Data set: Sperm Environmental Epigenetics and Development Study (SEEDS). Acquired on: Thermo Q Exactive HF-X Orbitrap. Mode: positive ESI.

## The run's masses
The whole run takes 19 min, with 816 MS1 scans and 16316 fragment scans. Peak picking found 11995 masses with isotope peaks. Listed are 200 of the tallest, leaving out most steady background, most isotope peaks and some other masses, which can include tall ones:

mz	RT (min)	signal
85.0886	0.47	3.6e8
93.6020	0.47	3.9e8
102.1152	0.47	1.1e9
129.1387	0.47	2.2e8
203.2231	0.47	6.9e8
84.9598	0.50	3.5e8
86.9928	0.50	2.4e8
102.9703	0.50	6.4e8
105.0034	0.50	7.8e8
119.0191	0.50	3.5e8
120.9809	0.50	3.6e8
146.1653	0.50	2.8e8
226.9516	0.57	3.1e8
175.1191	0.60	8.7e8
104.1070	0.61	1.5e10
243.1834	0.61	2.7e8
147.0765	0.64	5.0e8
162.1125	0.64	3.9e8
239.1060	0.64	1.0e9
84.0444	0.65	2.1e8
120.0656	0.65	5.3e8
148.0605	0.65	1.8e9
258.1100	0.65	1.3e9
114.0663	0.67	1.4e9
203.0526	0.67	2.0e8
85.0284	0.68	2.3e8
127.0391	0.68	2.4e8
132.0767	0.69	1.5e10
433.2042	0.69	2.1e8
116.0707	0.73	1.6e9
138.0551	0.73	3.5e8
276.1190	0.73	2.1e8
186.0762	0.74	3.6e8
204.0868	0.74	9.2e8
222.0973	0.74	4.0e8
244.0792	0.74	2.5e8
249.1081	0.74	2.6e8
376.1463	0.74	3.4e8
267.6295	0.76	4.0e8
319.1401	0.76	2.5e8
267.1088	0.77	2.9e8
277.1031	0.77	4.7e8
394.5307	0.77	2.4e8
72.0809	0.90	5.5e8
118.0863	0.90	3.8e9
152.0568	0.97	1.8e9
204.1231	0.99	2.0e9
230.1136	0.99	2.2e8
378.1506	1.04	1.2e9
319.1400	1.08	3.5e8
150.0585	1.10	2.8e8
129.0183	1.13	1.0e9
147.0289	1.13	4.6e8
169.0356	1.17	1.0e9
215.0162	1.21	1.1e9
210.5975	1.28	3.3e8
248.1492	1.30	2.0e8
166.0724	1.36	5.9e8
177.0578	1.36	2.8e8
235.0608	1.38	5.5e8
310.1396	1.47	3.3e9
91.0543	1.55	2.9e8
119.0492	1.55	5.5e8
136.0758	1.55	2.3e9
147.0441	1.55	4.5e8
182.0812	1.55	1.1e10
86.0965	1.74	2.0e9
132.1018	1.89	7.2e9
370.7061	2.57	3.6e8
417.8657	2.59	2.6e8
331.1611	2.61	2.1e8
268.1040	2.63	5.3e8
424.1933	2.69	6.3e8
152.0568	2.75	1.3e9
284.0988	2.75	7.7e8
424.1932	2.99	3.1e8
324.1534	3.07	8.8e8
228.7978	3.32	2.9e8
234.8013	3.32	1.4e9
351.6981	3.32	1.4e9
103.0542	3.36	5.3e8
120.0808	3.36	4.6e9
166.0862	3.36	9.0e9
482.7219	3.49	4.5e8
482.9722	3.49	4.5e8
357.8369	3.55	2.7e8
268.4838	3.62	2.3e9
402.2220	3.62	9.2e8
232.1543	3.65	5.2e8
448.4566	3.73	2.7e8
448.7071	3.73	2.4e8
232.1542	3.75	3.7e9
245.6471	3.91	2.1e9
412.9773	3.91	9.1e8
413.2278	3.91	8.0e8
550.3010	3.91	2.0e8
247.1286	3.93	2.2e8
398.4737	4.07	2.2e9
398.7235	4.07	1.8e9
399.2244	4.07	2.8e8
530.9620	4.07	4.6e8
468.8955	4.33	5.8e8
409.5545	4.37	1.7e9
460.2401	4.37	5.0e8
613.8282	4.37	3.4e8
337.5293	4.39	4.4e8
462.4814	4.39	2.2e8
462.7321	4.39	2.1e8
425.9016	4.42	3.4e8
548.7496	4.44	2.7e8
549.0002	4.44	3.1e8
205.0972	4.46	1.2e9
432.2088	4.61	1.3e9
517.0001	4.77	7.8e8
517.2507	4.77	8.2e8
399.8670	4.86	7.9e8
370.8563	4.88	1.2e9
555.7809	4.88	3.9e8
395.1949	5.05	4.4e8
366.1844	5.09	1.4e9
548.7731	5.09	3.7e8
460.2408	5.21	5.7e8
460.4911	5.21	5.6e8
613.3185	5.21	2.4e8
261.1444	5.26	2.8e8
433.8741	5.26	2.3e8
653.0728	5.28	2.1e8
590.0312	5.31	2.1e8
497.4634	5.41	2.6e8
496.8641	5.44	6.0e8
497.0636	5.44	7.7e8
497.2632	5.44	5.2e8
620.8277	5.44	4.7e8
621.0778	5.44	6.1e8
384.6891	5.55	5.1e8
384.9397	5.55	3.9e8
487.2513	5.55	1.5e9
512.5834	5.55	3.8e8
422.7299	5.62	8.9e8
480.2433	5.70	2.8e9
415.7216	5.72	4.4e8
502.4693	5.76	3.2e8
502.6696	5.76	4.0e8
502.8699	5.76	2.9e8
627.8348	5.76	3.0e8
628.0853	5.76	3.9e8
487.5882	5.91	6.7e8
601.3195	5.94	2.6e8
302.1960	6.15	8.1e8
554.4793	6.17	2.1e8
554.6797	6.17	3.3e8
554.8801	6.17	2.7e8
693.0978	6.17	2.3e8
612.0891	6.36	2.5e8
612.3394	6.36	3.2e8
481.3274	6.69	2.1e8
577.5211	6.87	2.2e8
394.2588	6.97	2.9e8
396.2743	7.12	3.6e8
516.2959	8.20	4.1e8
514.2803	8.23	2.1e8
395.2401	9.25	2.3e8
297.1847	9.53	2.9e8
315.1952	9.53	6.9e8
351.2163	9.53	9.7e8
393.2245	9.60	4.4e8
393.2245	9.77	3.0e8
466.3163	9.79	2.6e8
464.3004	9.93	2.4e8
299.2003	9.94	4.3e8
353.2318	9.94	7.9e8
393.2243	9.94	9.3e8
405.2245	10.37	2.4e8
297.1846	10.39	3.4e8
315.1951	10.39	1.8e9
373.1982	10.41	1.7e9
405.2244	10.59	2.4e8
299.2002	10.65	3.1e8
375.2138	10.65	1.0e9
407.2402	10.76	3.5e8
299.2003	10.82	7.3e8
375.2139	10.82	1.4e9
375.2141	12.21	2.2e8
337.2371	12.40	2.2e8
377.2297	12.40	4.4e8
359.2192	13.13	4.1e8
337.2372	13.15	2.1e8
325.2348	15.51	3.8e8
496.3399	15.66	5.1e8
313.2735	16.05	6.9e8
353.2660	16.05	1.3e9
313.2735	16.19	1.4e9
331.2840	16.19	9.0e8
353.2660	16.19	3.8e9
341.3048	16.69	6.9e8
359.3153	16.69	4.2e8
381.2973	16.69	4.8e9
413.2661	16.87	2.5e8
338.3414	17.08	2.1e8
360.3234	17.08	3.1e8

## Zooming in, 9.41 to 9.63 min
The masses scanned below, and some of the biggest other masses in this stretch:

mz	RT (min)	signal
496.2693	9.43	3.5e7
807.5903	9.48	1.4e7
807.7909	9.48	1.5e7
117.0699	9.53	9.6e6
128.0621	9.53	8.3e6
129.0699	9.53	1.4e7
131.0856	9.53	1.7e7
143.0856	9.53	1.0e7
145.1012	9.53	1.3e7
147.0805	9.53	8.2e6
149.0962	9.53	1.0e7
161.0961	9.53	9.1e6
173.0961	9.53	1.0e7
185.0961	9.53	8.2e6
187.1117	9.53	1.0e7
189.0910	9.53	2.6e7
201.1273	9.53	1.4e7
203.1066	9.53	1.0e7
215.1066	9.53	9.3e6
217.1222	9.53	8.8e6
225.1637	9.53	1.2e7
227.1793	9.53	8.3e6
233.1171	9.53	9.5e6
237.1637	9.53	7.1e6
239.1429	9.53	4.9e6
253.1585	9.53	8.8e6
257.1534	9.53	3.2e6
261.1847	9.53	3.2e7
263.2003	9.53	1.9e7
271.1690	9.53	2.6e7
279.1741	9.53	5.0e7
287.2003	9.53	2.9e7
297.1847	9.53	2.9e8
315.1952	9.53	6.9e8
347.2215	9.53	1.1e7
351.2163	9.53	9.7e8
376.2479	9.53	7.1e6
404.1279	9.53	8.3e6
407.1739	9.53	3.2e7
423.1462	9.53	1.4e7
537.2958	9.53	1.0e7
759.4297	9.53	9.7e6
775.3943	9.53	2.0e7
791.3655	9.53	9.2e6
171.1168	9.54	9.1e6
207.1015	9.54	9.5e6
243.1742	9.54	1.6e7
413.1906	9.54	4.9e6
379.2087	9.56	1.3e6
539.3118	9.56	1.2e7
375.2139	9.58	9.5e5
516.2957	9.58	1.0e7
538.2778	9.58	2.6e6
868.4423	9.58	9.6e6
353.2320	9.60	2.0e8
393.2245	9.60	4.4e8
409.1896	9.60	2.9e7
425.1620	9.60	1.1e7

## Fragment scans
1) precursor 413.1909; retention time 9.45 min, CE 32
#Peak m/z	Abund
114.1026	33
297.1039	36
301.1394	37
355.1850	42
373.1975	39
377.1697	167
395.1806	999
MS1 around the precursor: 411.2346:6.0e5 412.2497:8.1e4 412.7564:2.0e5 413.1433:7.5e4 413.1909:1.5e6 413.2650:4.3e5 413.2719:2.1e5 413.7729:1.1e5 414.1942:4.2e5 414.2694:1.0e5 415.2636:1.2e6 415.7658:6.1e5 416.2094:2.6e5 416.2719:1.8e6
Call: Precursor loses H2O to 395.1806, 2 H2O to 377.1697.

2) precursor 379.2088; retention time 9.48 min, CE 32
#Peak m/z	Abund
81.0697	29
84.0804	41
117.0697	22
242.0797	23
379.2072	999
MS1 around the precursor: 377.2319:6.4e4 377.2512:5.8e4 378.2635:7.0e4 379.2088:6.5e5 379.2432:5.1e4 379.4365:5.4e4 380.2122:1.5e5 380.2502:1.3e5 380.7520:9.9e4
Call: Tentatively Pentosidine, NC(CCCCn1cccc2nc(NCCCC(N)C(=O)O)nc1-2)C(=O)O (C17H26N6O4, [M+H]+). Confidence 0.54.
Structure candidates for C17H26N6O4 [M+H]+, most likely first:
  Pentosidine, NC(CCCCn1cccc2nc(NCCCC(N)C(=O)O)nc1-2)C(=O)O, p=0.54
  other, p=0.46
Peak formulas, by exact mass:
  m/z 81.0697 C6H9+
  m/z 84.0804 C5H10N+
  m/z 117.0697 C9H9+
  m/z 379.2072 C17H27N6O4+ (precursor)

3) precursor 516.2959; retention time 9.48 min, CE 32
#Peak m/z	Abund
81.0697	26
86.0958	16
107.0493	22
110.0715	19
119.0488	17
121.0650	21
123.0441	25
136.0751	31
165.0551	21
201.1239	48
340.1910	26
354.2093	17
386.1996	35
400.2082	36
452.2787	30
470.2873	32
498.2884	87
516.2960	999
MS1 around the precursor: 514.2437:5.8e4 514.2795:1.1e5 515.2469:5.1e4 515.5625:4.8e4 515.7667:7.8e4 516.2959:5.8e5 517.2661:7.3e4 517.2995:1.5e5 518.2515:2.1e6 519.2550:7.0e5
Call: Ion formula C29H42NO7+; adduct and structure open. This scan alone may not settle the call. Confidence 0.95.
Peak formulas, by exact mass:
  m/z 81.0697 C6H9+
  m/z 86.0958 C5H12N+
  m/z 107.0493 C7H7O+
  m/z 119.0488 C8H7O+
  m/z 121.0650 C8H9O+
  m/z 123.0441 C7H7O2+
  m/z 136.0751 C8H10NO+
  m/z 165.0551 C9H9O3+
  m/z 340.1910 C21H26NO3+
  m/z 452.2787 C28H38NO4+
  m/z 516.2960 C29H42NO7+ (precursor)

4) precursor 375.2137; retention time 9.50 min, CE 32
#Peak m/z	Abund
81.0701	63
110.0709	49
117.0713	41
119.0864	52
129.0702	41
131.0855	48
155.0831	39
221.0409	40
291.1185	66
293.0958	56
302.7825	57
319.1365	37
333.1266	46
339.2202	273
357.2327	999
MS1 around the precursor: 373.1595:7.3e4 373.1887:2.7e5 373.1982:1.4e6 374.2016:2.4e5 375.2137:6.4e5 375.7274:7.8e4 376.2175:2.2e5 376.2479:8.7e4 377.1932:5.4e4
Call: Tentative composition C20H32NaO5+. This scan alone may not settle the call.

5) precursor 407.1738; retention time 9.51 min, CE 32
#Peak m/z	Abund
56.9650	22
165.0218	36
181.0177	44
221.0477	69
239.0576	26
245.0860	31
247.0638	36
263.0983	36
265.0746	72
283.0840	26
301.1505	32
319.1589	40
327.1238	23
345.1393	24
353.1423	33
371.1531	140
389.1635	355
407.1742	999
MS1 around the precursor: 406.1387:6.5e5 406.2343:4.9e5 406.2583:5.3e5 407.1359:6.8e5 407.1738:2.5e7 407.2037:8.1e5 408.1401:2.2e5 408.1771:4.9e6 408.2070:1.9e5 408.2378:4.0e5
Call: Formula candidates: C19H24FN4O5+, score 0.19. Precursor loses H2O to 389.1635, 2 H2O to 371.1531.

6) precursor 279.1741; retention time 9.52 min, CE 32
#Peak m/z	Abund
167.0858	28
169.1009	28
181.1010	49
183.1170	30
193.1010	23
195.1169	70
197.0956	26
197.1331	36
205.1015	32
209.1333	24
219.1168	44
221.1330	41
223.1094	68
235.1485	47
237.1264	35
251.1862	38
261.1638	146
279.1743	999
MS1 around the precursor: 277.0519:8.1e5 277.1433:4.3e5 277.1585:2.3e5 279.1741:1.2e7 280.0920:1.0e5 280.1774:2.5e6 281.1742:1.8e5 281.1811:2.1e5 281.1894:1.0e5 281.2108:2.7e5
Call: A weak lead: FA 20:8, C20H24O2, [M+H-H2O]+. Confidence 0.54.
Peak formulas, by exact mass:
  m/z 167.0858 C13H11+
  m/z 169.1009 C13H13+
  m/z 181.1010 C14H13+
  m/z 183.1170 C14H15+
  m/z 193.1010 C15H13+
  m/z 195.1169 C15H15+
  m/z 197.0956 C14H13O+
  m/z 197.1331 C15H17+
  m/z 205.1015 C16H13+
  m/z 209.1333 C16H17+
  m/z 219.1168 C17H15+
  m/z 221.1330 C17H17+
  m/z 235.1485 C18H19+
  m/z 261.1638 C20H21+
  m/z 279.1743 C20H23O+ (precursor)

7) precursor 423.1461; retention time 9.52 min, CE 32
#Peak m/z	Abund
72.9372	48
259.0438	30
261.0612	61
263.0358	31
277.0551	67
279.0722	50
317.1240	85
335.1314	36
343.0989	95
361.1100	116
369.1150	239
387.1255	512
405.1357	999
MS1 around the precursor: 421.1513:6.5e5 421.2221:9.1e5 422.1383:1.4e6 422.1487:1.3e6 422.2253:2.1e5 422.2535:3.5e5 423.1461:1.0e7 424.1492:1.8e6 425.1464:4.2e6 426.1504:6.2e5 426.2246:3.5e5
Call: Formula candidates: C19H21F2N4O5+, score 0.09. Precursor loses H2O to 405.1357, 2 H2O to 387.1255, 3 H2O to 369.1150.

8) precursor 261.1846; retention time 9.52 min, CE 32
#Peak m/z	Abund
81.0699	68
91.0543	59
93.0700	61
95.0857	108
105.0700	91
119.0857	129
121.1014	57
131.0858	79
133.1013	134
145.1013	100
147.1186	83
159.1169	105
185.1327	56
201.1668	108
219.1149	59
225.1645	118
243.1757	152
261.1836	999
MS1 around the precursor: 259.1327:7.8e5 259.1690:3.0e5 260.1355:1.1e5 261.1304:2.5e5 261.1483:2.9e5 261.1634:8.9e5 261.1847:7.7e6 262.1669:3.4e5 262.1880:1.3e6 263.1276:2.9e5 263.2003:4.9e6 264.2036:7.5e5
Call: Ion formula C17H25O2+; adduct and structure open. Confidence 0.99.
Peak formulas, by exact mass:
  m/z 81.0699 C6H9+
  m/z 91.0543 C7H7+
  m/z 93.0700 C7H9+
  m/z 95.0857 C7H11+
  m/z 105.0700 C8H9+
  m/z 119.0857 C9H11+
  m/z 121.1014 C9H13+
  m/z 131.0858 C10H11+
  m/z 133.1013 C10H13+
  m/z 145.1013 C11H13+
  m/z 159.1169 C12H15+
  m/z 185.1327 C14H17+
  m/z 225.1645 C17H21+
  m/z 261.1836 C17H25O2+ (precursor)

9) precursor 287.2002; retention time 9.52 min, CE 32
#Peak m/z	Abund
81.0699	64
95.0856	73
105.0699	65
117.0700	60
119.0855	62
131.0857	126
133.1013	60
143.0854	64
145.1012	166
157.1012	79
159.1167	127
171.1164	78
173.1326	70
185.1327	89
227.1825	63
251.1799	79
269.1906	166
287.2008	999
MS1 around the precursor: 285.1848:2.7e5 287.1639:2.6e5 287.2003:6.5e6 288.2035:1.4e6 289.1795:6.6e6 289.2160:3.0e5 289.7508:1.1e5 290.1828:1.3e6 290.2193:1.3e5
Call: Ion formula C19H27O2+; adduct and structure open. Confidence 0.99.
Peak formulas, by exact mass:
  m/z 81.0699 C6H9+
  m/z 95.0856 C7H11+
  m/z 105.0699 C8H9+
  m/z 117.0700 C9H9+
  m/z 119.0855 C9H11+
  m/z 131.0857 C10H11+
  m/z 133.1013 C10H13+
  m/z 143.0854 C11H11+
  m/z 145.1012 C11H13+
  m/z 157.1012 C12H13+
  m/z 159.1167 C12H15+
  m/z 171.1164 C13H15+
  m/z 173.1326 C13H17+
  m/z 185.1327 C14H17+
  m/z 251.1799 C19H23+
  m/z 269.1906 C19H25O+
  m/z 287.2008 C19H27O2+ (precursor)

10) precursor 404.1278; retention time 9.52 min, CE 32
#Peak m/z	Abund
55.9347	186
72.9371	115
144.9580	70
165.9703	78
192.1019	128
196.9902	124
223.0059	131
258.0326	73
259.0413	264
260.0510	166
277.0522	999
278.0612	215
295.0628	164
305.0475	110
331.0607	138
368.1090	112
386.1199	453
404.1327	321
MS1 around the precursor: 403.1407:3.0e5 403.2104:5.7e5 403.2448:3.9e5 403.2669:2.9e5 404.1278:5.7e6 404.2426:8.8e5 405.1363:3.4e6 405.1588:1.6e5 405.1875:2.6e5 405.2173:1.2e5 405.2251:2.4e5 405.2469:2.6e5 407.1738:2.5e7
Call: Likely iron adduct ion: FeC17H31NO4Cl+. Confidence 0.86.

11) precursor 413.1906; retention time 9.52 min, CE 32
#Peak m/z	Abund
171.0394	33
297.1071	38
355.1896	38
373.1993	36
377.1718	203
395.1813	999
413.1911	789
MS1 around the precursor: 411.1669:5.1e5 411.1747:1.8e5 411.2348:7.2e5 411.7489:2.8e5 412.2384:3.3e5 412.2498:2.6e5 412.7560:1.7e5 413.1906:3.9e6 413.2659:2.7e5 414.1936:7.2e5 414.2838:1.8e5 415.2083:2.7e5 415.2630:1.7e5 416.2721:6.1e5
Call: Precursor loses H2O to 395.1813.

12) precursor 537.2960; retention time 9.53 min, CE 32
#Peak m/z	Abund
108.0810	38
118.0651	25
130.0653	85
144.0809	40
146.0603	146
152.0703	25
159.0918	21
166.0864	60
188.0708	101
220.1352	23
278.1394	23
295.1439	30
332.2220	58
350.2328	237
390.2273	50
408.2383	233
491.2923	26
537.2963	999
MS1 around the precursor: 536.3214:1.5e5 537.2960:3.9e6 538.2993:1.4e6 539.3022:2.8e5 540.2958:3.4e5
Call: Likely formula C31H40N2O6 ([M+H]+, ion C31H41N2O6+). Confidence 0.72.
Peak formulas, by exact mass:
  m/z 108.0810 C7H10N+
  m/z 118.0651 C8H8N+
  m/z 130.0653 C9H8N+
  m/z 144.0809 C10H10N+
  m/z 146.0603 C9H8NO+
  m/z 152.0703 C8H10NO2+
  m/z 159.0918 C10H11N2+
  m/z 166.0864 C9H12NO2+
  m/z 188.0708 C11H10NO2+
  m/z 278.1394 C15H20NO4+
  m/z 295.1439 C18H19N2O2+
  m/z 332.2220 C20H30NO3+
  m/z 350.2328 C20H32NO4+
  m/z 390.2273 C22H32NO5+
  m/z 408.2383 C22H34NO6+
  m/z 491.2923 C30H39N2O4+
  m/z 537.2963 C31H41N2O6+ (precursor)

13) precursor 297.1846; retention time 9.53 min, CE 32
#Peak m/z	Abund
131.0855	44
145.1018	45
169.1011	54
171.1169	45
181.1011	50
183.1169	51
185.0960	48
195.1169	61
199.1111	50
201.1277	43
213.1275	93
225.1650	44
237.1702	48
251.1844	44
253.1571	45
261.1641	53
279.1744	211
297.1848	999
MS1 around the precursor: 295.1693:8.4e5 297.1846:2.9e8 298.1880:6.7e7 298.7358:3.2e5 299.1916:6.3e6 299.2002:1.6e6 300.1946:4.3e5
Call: Appears at about the same time as scan 6, and the two masses fit one molecule, C20H24O2, as [M+H-H2O]+ there and [M+H]+ here. So this ion is probably C20H25O2+.
Peak formulas, by exact mass:
  m/z 131.0855 C10H11+
  m/z 145.1018 C11H13+
  m/z 169.1011 C13H13+
  m/z 171.1169 C13H15+
  m/z 181.1011 C14H13+
  m/z 183.1169 C14H15+
  m/z 185.0960 C13H13O+
  m/z 195.1169 C15H15+
  m/z 199.1111 C14H15O+
  m/z 201.1277 C14H17O+
  m/z 213.1275 C15H17O+
  m/z 261.1641 C20H21+
  m/z 279.1744 C20H23O+
  m/z 297.1848 C20H25O2+ (precursor)

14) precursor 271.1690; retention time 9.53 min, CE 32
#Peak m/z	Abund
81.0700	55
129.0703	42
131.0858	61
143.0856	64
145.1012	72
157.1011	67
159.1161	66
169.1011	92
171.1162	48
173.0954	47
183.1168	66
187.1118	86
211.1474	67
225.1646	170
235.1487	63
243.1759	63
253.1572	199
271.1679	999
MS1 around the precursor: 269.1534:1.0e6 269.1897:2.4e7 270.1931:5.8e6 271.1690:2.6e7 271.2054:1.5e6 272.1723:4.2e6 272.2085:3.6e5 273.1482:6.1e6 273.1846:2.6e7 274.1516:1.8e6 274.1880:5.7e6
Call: Ion formula C18H23O2+; adduct and structure open. Confidence 0.99.
Peak formulas, by exact mass:
  m/z 81.0700 C6H9+
  m/z 129.0703 C10H9+
  m/z 131.0858 C10H11+
  m/z 143.0856 C11H11+
  m/z 145.1012 C11H13+
  m/z 157.1011 C12H13+
  m/z 159.1161 C12H15+
  m/z 169.1011 C13H13+
  m/z 171.1162 C13H15+
  m/z 173.0954 C12H13O+
  m/z 183.1168 C14H15+
  m/z 187.1118 C13H15O+
  m/z 211.1474 C16H19+
  m/z 225.1646 C17H21+
  m/z 235.1487 C18H19+
  m/z 271.1679 C18H23O2+ (precursor)

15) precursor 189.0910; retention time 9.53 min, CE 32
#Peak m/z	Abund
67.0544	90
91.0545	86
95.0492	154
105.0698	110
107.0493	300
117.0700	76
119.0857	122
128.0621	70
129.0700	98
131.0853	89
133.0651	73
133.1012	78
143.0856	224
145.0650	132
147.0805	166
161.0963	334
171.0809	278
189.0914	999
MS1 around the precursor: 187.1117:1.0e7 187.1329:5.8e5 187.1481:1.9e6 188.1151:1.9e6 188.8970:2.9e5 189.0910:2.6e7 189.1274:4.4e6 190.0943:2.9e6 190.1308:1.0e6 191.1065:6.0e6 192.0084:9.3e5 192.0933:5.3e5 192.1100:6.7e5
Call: Ion formula C12H13O2+; adduct and structure open. Confidence 1.00.
Peak formulas, by exact mass:
  m/z 67.0544 C5H7+
  m/z 91.0545 C7H7+
  m/z 95.0492 C6H7O+
  m/z 105.0698 C8H9+
  m/z 107.0493 C7H7O+
  m/z 117.0700 C9H9+
  m/z 119.0857 C9H11+
  m/z 128.0621 C10H8+•
  m/z 129.0700 C10H9+
  m/z 131.0853 C10H11+
  m/z 133.0651 C9H9O+
  m/z 133.1012 C10H13+
  m/z 143.0856 C11H11+
  m/z 145.0650 C10H9O+
  m/z 147.0805 C10H11O+
  m/z 161.0963 C11H13O+
  m/z 171.0809 C12H11O+
  m/z 189.0914 C12H13O2+ (precursor)

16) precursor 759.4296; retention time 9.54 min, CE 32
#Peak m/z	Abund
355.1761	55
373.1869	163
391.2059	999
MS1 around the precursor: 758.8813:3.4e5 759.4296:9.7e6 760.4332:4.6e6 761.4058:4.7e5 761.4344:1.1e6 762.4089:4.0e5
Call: Tentative composition C40H64NaO12+. This ion alone may not settle the call. Confidence 0.76.
Peak formulas, by exact mass:
  m/z 355.1761 C18H27O7+
  m/z 373.1869 C18H29O8+
  m/z 391.2059 C29H27O+

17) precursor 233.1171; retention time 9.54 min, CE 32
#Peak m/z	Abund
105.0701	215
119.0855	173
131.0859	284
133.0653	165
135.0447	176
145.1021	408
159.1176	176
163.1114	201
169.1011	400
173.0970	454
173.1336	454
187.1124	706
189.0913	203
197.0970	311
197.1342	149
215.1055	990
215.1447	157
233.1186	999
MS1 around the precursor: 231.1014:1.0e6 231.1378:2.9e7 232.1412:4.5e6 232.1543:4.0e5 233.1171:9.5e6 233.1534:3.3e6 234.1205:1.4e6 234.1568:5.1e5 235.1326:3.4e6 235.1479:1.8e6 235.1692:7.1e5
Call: Ion formula C14H17O3+; adduct and structure open. Confidence 1.00.
Peak formulas, by exact mass:
  m/z 105.0701 C8H9+
  m/z 119.0855 C9H11+
  m/z 131.0859 C10H11+
  m/z 133.0653 C9H9O+
  m/z 135.0447 C8H7O2+
  m/z 145.1021 C11H13+
  m/z 159.1176 C12H15+
  m/z 163.1114 C11H15O+
  m/z 169.1011 C13H13+
  m/z 173.0970 C12H13O+
  m/z 187.1124 C13H15O+
  m/z 189.0913 C12H13O2+
  m/z 197.0970 C14H13O+
  m/z 233.1186 C14H17O3+ (precursor)

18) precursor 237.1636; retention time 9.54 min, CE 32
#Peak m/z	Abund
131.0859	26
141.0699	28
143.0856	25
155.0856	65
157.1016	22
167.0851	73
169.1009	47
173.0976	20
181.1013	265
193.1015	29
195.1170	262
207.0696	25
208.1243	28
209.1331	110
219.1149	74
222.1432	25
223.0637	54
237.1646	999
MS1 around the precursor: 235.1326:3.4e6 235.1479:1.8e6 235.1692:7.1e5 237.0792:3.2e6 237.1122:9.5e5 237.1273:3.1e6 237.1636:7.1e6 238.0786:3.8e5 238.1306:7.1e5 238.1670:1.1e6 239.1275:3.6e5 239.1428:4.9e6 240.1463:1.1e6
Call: Ion formula C18H21+; adduct and structure open. Confidence 0.93.
Peak formulas, by exact mass:
  m/z 131.0859 C10H11+
  m/z 141.0699 C11H9+
  m/z 143.0856 C11H11+
  m/z 155.0856 C12H11+
  m/z 157.1016 C12H13+
  m/z 167.0851 C13H11+
  m/z 169.1009 C13H13+
  m/z 181.1013 C14H13+
  m/z 193.1015 C15H13+
  m/z 195.1170 C15H15+
  m/z 208.1243 C16H16+•
  m/z 209.1331 C16H17+
  m/z 237.1646 C18H21+ (precursor)

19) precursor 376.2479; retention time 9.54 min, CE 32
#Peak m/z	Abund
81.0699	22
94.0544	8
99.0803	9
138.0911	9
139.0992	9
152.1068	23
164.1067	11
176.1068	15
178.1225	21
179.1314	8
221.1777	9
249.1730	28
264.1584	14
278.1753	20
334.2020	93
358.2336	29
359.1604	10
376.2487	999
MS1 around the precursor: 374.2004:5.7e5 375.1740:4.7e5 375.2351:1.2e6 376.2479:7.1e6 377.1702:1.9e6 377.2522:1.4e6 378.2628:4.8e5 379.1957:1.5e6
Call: Likely formula C22H33NO4 ([M+H]+, ion C22H34NO4+). Confidence 0.91. Class: Stemona alkaloids.
Structure candidates for C22H33NO4 [M+H]+, most likely first:
  Neotuberostemonine, CCC1C2CCCCN3C(C4CC(C)C(=O)O4)CC(C4C(C)C(=O)OC14)C23, p=0.48
  CNc1c(C)c2c(c(CCC3CC(O)CC(=O)O3)c1C(C)C)OC(C)(C)C2, p=0.07
  CNc1c(C)c2c(c(C(C)C3CC(O)CC(=O)O3)c1C(C)C)OC(C)(C)C2, p=0.07
  other, p=0.38
Peak formulas, by exact mass:
  m/z 81.0699 C6H9+
  m/z 99.0803 C6H11O+
  m/z 138.0911 C8H12NO+
  m/z 152.1068 C9H14NO+
  m/z 164.1067 C10H14NO+
  m/z 176.1068 C11H14NO+
  m/z 178.1225 C11H16NO+
  m/z 249.1730 C15H23NO2+•
  m/z 278.1753 C16H24NO3+
  m/z 334.2020 C19H28NO4+
  m/z 376.2487 C22H34NO4+ (precursor)

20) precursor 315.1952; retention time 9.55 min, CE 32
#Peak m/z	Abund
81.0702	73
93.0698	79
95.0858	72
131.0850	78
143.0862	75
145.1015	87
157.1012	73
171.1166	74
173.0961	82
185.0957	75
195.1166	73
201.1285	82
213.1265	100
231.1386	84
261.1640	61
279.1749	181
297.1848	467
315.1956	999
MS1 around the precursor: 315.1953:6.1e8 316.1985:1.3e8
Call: Ion formula C20H27O3+; adduct and structure open. Confidence 1.00.
Peak formulas, by exact mass:
  m/z 81.0702 C6H9+
  m/z 93.0698 C7H9+
  m/z 95.0858 C7H11+
  m/z 131.0850 C10H11+
  m/z 143.0862 C11H11+
  m/z 145.1015 C11H13+
  m/z 157.1012 C12H13+
  m/z 171.1166 C13H15+
  m/z 173.0961 C12H13O+
  m/z 185.0957 C13H13O+
  m/z 195.1166 C15H15+
  m/z 201.1285 C14H17O+
  m/z 231.1386 C15H19O2+
  m/z 261.1640 C20H21+
  m/z 279.1749 C20H23O+
  m/z 297.1848 C20H25O2+
  m/z 315.1956 C20H27O3+ (precursor)

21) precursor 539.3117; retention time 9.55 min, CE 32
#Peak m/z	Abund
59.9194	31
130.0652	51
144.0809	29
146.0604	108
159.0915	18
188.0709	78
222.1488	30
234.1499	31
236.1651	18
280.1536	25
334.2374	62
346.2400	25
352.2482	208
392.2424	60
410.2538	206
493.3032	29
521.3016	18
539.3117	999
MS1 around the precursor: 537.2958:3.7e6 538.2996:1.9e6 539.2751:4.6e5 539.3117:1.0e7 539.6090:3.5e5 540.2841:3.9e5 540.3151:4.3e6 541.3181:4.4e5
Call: Likely formula C31H42N2O6 ([M+H]+, ion C31H43N2O6+). Confidence 0.70.
Peak formulas, by exact mass:
  m/z 130.0652 C9H8N+
  m/z 144.0809 C10H10N+
  m/z 146.0604 C9H8NO+
  m/z 159.0915 C10H11N2+
  m/z 188.0709 C11H10NO2+
  m/z 222.1488 C13H20NO2+
  m/z 234.1499 C14H20NO2+
  m/z 236.1651 C14H22NO2+
  m/z 280.1536 C15H22NO4+
  m/z 334.2374 C20H32NO3+
  m/z 346.2400 C24H30N2+•
  m/z 352.2482 C20H34NO4+
  m/z 392.2424 C22H34NO5+
  m/z 410.2538 C22H36NO6+
  m/z 521.3016 C31H41N2O5+
  m/z 539.3117 C31H43N2O6+ (precursor)

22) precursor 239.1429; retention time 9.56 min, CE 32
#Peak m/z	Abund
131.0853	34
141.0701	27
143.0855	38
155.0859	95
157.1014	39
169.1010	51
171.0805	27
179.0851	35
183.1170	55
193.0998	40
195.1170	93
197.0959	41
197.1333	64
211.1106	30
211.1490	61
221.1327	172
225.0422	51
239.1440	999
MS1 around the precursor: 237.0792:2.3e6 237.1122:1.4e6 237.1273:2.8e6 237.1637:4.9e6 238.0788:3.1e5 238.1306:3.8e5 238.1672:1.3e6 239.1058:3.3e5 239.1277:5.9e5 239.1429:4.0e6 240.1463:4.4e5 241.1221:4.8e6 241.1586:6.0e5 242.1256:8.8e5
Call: Ion formula C17H19O+; adduct and structure open. Confidence 0.99.
Peak formulas, by exact mass:
  m/z 131.0853 C10H11+
  m/z 141.0701 C11H9+
  m/z 143.0855 C11H11+
  m/z 155.0859 C12H11+
  m/z 157.1014 C12H13+
  m/z 169.1010 C13H13+
  m/z 171.0805 C12H11O+
  m/z 179.0851 C14H11+
  m/z 183.1170 C14H15+
  m/z 195.1170 C15H15+
  m/z 197.0959 C14H13O+
  m/z 197.1333 C15H17+
  m/z 211.1490 C16H19+
  m/z 221.1327 C17H17+
  m/z 239.1440 C17H19O+ (precursor)

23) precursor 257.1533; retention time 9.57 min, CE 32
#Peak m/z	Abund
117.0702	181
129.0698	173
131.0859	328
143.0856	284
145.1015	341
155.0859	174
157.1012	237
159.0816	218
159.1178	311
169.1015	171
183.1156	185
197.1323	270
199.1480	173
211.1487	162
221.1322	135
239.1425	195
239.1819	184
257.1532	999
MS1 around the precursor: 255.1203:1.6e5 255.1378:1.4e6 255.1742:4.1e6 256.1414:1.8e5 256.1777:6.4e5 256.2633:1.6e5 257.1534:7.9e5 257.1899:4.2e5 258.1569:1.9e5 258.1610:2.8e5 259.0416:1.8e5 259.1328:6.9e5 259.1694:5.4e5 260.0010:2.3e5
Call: Ion formula C17H21O2+; adduct and structure open. Confidence 1.00.
Peak formulas, by exact mass:
  m/z 117.0702 C9H9+
  m/z 129.0698 C10H9+
  m/z 131.0859 C10H11+
  m/z 143.0856 C11H11+
  m/z 145.1015 C11H13+
  m/z 155.0859 C12H11+
  m/z 157.1012 C12H13+
  m/z 159.1178 C12H15+
  m/z 169.1015 C13H13+
  m/z 197.1323 C15H17+
  m/z 199.1480 C15H19+
  m/z 211.1487 C16H19+
  m/z 221.1322 C17H17+
  m/z 239.1425 C17H19O+
  m/z 257.1532 C17H21O2+ (precursor)

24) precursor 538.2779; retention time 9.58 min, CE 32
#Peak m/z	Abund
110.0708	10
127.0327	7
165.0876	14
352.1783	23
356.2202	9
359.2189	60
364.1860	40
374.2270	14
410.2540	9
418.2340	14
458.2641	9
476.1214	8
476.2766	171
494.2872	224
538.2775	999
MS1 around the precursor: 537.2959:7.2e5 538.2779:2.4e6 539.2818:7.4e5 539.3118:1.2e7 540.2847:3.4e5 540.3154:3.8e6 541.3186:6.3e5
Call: Ion formula C29H41NNaO7+; adduct and structure open. This ion alone may not settle the call. Confidence 0.95.
Peak formulas, by exact mass:
  m/z 359.2189 C20H32NaO4+
  m/z 364.1860 C18H29NaO6+•
  m/z 410.2540 C22H36NO6+
  m/z 476.2766 C28H39NNaO4+
  m/z 494.2872 C28H41NNaO5+
  m/z 538.2775 C29H41NNaO7+ (precursor)

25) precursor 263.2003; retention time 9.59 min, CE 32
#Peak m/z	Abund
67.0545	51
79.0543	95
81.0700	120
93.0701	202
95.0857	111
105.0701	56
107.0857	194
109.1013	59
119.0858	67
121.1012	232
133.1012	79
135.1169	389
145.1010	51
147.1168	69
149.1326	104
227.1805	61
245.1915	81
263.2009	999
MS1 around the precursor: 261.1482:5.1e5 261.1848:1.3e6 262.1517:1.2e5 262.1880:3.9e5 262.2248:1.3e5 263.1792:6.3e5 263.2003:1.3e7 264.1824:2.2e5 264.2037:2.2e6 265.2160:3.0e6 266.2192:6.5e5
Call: Ion formula C17H27O2+; adduct and structure open. Confidence 1.00.
Peak formulas, by exact mass:
  m/z 67.0545 C5H7+
  m/z 79.0543 C6H7+
  m/z 81.0700 C6H9+
  m/z 93.0701 C7H9+
  m/z 95.0857 C7H11+
  m/z 105.0701 C8H9+
  m/z 107.0857 C8H11+
  m/z 109.1013 C8H13+
  m/z 119.0858 C9H11+
  m/z 121.1012 C9H13+
  m/z 133.1012 C10H13+
  m/z 135.1169 C10H15+
  m/z 145.1010 C11H13+
  m/z 147.1168 C11H15+
  m/z 149.1326 C11H17+
  m/z 227.1805 C17H23+
  m/z 263.2009 C17H27O2+ (precursor)

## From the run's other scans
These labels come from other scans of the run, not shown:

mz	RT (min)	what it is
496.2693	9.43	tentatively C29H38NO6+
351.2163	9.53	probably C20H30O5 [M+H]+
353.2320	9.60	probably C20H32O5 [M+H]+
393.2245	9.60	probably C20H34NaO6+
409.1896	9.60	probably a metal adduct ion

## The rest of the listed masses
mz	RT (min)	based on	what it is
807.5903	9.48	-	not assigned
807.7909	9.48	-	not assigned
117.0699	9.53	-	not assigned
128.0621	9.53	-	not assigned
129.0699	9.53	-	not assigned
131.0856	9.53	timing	probably an in-source fragment of the molecule that gives 261.1847 (C17H24O2)
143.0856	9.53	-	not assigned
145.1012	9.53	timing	probably an in-source fragment of the molecule that gives 261.1847 (C17H24O2)
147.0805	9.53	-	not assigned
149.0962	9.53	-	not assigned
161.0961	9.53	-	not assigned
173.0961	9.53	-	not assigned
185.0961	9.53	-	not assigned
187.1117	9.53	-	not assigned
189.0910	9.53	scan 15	C12H13O2+
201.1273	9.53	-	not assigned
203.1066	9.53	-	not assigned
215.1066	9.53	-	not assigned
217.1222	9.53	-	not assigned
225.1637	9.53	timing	probably [M+H-2H2O]+ of the molecule that gives 261.1847 (C17H24O2)
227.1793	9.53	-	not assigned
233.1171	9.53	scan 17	C14H17O3+
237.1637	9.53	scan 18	C18H21+
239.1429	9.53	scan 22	C17H19O+
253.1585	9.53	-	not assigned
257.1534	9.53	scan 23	C17H21O2+
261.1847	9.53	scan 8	C17H25O2+, which with 243.1742, 225.1637, 131.0856 and 145.1012 fits [M+H]+ of C17H24O2
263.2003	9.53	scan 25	C17H27O2+
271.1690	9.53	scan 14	C18H23O2+
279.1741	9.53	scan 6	tentatively FA 20:8, C20H24O2 [M+H-H2O]+
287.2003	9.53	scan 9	C19H27O2+
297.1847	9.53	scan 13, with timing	probably [M+H]+ of the molecule that gives 279.1741 (tentatively FA 20:8)
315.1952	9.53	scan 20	C20H27O3+
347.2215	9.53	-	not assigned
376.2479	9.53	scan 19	probably C22H33NO4 [M+H]+
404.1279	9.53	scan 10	probably an iron adduct ion
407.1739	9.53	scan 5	not assigned
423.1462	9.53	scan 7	not assigned
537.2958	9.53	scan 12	probably C31H40N2O6 [M+H]+
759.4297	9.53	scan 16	tentatively C40H64NaO12+
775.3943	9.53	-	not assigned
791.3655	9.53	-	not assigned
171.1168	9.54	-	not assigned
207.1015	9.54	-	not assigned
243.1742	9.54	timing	probably [M+H-H2O]+ of the molecule that gives 261.1847 (C17H24O2)
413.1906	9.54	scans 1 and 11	not assigned
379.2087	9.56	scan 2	tentatively Pentosidine, C17H26N6O4 [M+H]+
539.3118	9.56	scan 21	probably C31H42N2O6 [M+H]+
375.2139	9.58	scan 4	tentatively C20H32NaO5+
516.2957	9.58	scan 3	probably C29H42NO7+
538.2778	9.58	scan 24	probably C29H41NNaO7+
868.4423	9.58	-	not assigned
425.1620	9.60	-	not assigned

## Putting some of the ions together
- At 9.53 min, 2 masses probably come from one molecule, tentatively FA 20:8 (C20H24O2): 279.1741 [M+H-H2O]+ and 297.1847 [M+H]+.
- At 9.53 min, 5 masses probably come from one molecule, C17H24O2: 261.1847 [M+H]+, 243.1742 [M+H-H2O]+, 225.1637 [M+H-2H2O]+, 131.0856 fragment and 145.1012 fragment.